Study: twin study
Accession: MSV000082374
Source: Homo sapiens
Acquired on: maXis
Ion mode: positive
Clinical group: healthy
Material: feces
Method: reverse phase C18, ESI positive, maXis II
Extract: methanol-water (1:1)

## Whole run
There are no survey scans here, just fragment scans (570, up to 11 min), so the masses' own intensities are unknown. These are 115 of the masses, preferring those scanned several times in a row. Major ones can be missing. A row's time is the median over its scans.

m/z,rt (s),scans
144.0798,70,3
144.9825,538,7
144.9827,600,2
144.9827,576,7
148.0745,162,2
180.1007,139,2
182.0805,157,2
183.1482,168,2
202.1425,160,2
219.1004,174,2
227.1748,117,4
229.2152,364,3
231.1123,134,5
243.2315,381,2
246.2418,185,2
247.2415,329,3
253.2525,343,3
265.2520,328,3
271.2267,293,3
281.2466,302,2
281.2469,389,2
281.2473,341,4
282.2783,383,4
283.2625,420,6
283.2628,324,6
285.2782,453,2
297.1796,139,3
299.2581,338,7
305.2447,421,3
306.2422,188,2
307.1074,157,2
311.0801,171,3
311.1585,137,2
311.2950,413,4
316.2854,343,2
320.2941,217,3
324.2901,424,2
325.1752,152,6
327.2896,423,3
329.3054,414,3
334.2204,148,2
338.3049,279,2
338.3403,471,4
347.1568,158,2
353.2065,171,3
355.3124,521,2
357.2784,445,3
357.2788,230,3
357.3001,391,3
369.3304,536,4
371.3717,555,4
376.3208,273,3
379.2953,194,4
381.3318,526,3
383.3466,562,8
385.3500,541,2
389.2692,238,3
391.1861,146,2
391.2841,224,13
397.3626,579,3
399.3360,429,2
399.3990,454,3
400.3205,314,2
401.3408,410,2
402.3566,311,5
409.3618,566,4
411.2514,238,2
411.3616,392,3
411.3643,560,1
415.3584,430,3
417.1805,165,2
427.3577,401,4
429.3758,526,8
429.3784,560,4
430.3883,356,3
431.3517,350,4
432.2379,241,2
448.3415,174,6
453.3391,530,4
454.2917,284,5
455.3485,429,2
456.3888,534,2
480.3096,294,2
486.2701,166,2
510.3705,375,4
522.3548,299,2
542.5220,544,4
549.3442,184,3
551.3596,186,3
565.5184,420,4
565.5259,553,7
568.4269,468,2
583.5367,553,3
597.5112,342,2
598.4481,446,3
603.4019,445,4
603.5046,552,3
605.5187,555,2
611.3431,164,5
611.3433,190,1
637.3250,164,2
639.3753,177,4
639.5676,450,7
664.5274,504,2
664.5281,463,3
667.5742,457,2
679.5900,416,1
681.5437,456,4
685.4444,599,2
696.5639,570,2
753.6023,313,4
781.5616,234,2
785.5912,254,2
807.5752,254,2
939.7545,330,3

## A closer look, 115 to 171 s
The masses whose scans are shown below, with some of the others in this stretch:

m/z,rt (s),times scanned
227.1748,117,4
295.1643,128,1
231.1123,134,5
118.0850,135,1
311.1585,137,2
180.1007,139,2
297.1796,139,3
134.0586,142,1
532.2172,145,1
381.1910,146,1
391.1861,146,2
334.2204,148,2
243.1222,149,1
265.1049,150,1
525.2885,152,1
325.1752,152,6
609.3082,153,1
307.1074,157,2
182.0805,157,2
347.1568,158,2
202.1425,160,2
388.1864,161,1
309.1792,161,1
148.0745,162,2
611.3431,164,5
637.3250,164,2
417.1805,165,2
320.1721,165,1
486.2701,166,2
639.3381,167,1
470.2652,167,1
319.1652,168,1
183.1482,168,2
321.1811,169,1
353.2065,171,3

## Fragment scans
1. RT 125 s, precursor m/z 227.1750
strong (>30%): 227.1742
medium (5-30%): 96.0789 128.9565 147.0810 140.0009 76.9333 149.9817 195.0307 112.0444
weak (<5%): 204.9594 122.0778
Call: Tentative composition C12H23N2O2+. A better scan would help confirm this.

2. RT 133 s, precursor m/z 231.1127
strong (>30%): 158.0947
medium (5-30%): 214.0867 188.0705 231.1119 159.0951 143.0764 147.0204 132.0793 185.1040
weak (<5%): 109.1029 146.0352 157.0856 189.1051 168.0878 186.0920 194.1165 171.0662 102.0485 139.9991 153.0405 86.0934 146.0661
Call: The ion is C13H15N2O2+. A better scan would help confirm this. Some main peaks are unassigned, so the spectrum may be mixed.

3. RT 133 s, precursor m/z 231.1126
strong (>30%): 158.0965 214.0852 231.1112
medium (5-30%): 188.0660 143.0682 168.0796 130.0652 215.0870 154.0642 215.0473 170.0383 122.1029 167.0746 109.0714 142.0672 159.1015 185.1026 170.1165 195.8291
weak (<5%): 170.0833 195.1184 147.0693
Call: Tentatively Tetrahydroharman-3-carboxylic acid, CC1NC(C(=O)O)Cc2c1[nH]c1ccccc21 (C13H14N2O2, [M+H]+). Likely class: Harmala alkaloids. A better scan would help confirm this.
Fragment ions: 130.0652 = C9H8N+ | 154.0642 = C11H8N+ loss of C2H7NO2 | 158.0965 = C11H12N+ loss of C2H3NO2 | 168.0796 = C12H10N+ loss of CH5NO2 | 214.0852 = C13H12NO2+ loss of NH3 | 231.1112 = C13H15N2O2+ precursor
Possible structures for C13H14N2O2 [M+H]+ (probability): Tetrahydroharman-3-carboxylic acid, CC1NC(C(=O)O)Cc2c1[nH]c1ccccc21 (0.70) | not listed (0.30)

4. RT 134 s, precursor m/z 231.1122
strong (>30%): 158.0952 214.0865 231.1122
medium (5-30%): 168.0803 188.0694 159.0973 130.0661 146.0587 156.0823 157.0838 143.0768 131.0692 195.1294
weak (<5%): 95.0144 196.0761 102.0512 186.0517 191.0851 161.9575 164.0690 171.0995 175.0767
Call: [M+H]+ of C13H14N2O2, probably Tetrahydroharman-3-carboxylic acid, CC1NC(C(=O)O)Cc2c1[nH]c1ccccc21. Likely class: Harmala alkaloids.
Fragment ions: 146.0587 = C9H8NO+ loss of C4H7NO | 158.0952 = C11H12N+ loss of C2H3NO2 | 164.0690 = C9H10NO2+ loss of C4H5N | 168.0803 = C12H10N+ loss of CH5NO2 | 188.0694 = C11H10NO2+ loss of C2H5N | 196.0761 = C13H10NO+ loss of H2O + NH3 | 214.0865 = C13H12NO2+ loss of NH3 | 231.1122 = C13H15N2O2+ precursor
Possible structures for C13H14N2O2 [M+H]+ (probability): Tetrahydroharman-3-carboxylic acid, CC1NC(C(=O)O)Cc2c1[nH]c1ccccc21 (0.72) | not listed (0.28)

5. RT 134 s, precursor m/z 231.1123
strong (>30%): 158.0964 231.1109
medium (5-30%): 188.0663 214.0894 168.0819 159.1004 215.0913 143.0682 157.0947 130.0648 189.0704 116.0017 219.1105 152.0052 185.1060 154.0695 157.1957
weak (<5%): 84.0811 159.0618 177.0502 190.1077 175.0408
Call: [M+H]+ of C13H14N2O2, probably Tetrahydroharman-3-carboxylic acid, CC1NC(C(=O)O)Cc2c1[nH]c1ccccc21. Likely class: Harmala alkaloids. A better scan would help confirm this.
Fragment ions: 84.0811 = C5H10N+ | 130.0648 = C9H8N+ indolylmethyl (quinolinium) | 158.0964 = C11H12N+ loss of C2H3NO2 | 185.1060 = C12H13N2+ loss of CH2O2 | 231.1109 = C13H15N2O2+ precursor
Possible structures for C13H14N2O2 [M+H]+ (probability): Tetrahydroharman-3-carboxylic acid, CC1NC(C(=O)O)Cc2c1[nH]c1ccccc21 (0.80) | not listed (0.20)

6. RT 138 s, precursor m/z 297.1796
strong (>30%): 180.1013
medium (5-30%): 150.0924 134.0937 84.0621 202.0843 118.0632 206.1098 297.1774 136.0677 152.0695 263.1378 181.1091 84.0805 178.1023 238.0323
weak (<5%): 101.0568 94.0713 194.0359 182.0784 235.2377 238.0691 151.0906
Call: Likely formula C15H24N2O4 ([M+H]+, ion C15H25N2O4+). A better scan would help confirm this.
Fragment ions: 84.0805 = C5H10N+ | 152.0695 = C8H10NO2+ | 180.1013 = C10H14NO2+ | 202.0843 = C12H12NO2+ | 263.1378 = C14H19N2O3+ | 297.1774 = C15H25N2O4+ precursor

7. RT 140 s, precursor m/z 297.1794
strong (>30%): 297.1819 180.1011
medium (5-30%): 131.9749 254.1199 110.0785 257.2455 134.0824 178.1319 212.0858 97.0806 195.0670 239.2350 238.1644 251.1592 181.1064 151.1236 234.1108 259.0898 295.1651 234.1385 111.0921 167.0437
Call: Tentative composition C15H25N2O4+. A better scan would help confirm this.

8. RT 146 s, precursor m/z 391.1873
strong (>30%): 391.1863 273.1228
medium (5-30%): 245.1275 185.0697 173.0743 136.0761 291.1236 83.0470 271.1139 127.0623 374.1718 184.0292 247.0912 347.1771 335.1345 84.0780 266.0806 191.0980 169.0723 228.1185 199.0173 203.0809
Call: Losses from the precursor: C6H10O4 to 245.1275. Fragments with one fitting formula: 136.0761 C8H10NO+.

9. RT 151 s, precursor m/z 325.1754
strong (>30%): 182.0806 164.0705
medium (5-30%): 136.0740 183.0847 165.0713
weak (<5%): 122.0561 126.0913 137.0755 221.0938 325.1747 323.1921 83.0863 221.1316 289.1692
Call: Likely formula C16H24N2O5 ([M+H]+, ion C16H25N2O5+). A better scan would help confirm this.
Fragment ions: 164.0705 = C9H10NO2+ | 182.0806 = C9H12NO3+ | 325.1747 = C16H25N2O5+ precursor

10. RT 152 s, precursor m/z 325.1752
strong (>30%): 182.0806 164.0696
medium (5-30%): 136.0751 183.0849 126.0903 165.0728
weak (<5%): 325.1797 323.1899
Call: Likely formula C16H24N2O5 ([M+H]+, ion C16H25N2O5+). A better scan would help confirm this.
Fragment ions: 126.0903 = C7H12NO+ | 136.0751 = C8H10NO+ | 164.0696 = C9H10NO2+ | 182.0806 = C9H12NO3+

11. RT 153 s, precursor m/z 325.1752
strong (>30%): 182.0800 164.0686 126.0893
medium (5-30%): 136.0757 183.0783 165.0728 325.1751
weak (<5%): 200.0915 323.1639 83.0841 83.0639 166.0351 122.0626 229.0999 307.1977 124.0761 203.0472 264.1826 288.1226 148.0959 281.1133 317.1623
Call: Tentative composition C16H25N2O5+. A better scan would help confirm this.

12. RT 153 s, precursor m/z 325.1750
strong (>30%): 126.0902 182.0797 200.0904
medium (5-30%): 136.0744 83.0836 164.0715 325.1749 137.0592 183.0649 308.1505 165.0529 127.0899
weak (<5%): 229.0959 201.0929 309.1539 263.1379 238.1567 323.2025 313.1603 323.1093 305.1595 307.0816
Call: Tentative composition C16H25N2O5+.
Fragment ions: 126.0902 = C7H12NO+ | 136.0744 = C8H10NO+ | 137.0592 = C8H9O2+ | 182.0797 = C9H12NO3+ | 183.0649 = C9H11O4+ | 200.0904 = C9H14NO4+ | 229.0959 = C13H13N2O2+ | 325.1749 = C16H25N2O5+ precursor

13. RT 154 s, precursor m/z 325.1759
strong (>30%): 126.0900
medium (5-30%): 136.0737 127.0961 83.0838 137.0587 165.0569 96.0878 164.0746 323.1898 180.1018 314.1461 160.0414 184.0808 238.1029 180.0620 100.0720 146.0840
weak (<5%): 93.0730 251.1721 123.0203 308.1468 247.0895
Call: Tentative composition C16H25N2O5+. A better scan would help confirm this.
Fragment ions: 126.0900 = C7H12NO+ | 137.0587 = C8H9O2+ | 180.1018 = C10H14NO2+ | 308.1468 = C16H22NO5+ loss of NH3

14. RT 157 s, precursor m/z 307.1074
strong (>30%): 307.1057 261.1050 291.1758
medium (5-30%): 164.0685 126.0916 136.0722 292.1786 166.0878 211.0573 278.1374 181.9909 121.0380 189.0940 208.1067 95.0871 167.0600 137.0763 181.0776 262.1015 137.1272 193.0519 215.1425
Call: Tentative composition C18H15N2O3+. A better scan would help confirm this.

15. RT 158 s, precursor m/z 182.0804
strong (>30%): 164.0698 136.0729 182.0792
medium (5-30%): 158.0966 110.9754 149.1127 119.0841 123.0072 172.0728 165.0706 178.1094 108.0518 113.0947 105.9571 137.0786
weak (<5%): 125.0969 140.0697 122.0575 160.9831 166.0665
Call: Likely formula C9H11NO3 ([M+H]+, ion C9H12NO3+). A better scan would help confirm this.
Fragment ions: 140.0697 = C7H10NO2+ loss of C2H2O | 164.0698 = C9H10NO2+ loss of H2O | 182.0792 = C9H12NO3+ precursor

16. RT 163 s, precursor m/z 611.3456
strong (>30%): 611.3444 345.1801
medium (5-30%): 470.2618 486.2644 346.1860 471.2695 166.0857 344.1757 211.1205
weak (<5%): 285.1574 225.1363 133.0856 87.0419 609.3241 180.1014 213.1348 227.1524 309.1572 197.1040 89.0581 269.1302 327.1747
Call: Likely formula C33H46N4O7 ([M+H]+, ion C33H47N4O7+). Likely class: Tetrapyrroles and derivatives. A better scan would help confirm this.
Fragment ions: 166.0857 = C9H12NO2+ | 180.1014 = C10H14NO2+ | 211.1205 = C11H17NO3+• | 213.1348 = C9H17N4O2+ | 225.1363 = C12H19NO3+• | 227.1524 = C15H19N2+ | 269.1302 = C21H17+ | 285.1574 = C17H21N2O2+ | 309.1572 = C19H21N2O2+ | 327.1747 = C24H23O+ | 344.1757 = C22H22N3O+ | 345.1801 = C19H25N2O4+ | 470.2618 = C26H36N3O5+ | 471.2695 = C28H39O6+ | 486.2644 = C31H36NO4+ | 611.3444 = C33H47N4O7+ precursor

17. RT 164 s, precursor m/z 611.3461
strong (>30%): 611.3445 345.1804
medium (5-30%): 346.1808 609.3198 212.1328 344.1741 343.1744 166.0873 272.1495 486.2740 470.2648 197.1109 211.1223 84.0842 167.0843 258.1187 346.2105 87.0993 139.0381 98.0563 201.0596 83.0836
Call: Likely formula C33H46N4O7 ([M+H]+, ion C33H47N4O7+). Likely class: Tetrapyrroles and derivatives. A better scan would help confirm this.
Fragment ions: 139.0381 = C7H7O3+ | 167.0843 = C13H11+ | 211.1223 = C14H15N2+ | 272.1495 = C13H22NO5+ | 344.1741 = C22H22N3O+ | 345.1804 = C19H25N2O4+ | 346.2105 = C19H28N3O3+ | 486.2740 = C30H36N3O3+ | 611.3445 = C33H47N4O7+ precursor

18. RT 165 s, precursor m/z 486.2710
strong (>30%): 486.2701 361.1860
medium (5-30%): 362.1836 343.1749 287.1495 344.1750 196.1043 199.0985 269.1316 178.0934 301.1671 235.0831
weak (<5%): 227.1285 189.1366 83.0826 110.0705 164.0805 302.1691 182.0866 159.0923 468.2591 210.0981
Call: Fragments with one fitting formula: 110.0705 C5H8N3+.

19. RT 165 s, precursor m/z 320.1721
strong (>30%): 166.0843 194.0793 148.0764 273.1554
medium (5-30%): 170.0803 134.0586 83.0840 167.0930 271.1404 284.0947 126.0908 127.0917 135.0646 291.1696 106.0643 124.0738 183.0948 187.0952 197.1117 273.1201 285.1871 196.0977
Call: Fragments with one fitting formula: 106.0643 C7H8N+.

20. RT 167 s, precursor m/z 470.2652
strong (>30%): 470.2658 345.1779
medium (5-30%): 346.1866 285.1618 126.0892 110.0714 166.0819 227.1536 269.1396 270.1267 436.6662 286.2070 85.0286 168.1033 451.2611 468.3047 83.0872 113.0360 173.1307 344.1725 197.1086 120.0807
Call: Fragments with one fitting formula: 120.0807 C8H10N+, 85.0286 C4H5O2+.

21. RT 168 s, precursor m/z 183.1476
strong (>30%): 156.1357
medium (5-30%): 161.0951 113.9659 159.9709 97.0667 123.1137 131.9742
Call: Tentative composition C10H19N2O+. A better scan would help confirm this. Some main peaks are unassigned, so the spectrum may be mixed.

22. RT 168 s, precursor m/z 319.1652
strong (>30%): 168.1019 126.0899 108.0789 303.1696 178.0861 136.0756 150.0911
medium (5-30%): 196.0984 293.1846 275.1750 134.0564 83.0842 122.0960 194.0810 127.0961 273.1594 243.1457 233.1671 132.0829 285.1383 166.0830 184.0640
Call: Tentative composition C17H23N2O4+.
Fragment ions: 83.0842 = C6H11+ | 122.0960 = C8H12N+ | 126.0899 = C7H12NO+ | 136.0756 = C8H10NO+ | 150.0911 = C9H12NO+ | 168.1019 = C9H14NO2+ | 178.0861 = C10H12NO2+ | 194.0810 = C10H12NO3+ | 196.0984 = C13H12N2+• | 273.1594 = C16H21N2O2+ loss of CH2O2 | 275.1750 = C16H23N2O2+ loss of CO2

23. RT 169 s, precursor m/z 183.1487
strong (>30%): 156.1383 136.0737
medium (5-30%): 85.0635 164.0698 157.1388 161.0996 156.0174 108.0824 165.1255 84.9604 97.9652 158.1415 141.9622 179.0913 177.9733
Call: Tentative composition C10H19N2O+.
Fragment ions: 85.0635 = C5H9O+ loss of C5H10N2 | 156.1383 = C9H18NO+ loss of HCN

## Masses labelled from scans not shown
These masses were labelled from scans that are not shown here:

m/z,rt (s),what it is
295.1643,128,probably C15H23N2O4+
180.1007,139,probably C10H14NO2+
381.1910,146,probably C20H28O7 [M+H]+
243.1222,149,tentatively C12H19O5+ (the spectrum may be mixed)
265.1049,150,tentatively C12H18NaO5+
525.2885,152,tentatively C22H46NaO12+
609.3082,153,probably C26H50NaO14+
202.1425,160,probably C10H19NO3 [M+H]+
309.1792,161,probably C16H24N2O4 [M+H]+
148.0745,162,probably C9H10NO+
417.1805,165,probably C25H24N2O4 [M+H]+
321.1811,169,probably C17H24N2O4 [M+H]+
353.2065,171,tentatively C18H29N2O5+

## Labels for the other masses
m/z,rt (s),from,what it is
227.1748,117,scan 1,tentatively C12H23N2O2+
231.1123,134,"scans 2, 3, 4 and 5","likely Tetrahydroharman-3-carboxylic acid, C13H14N2O2 [M+H]+"
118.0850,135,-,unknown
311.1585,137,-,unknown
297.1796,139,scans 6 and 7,probably C15H24N2O4 [M+H]+
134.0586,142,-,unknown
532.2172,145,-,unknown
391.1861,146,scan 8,unknown
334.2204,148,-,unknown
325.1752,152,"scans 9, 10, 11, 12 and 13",probably C16H24N2O5 [M+H]+
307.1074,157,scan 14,tentatively C18H15N2O3+
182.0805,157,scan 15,probably C9H11NO3 [M+H]+
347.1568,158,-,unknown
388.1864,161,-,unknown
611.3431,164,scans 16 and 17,probably C33H46N4O7 [M+H]+
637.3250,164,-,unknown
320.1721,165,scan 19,unknown
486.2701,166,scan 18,unknown
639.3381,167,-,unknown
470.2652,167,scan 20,unknown
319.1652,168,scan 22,tentatively C17H23N2O4+
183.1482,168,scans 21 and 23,tentatively C10H19N2O+ (the spectrum may be mixed)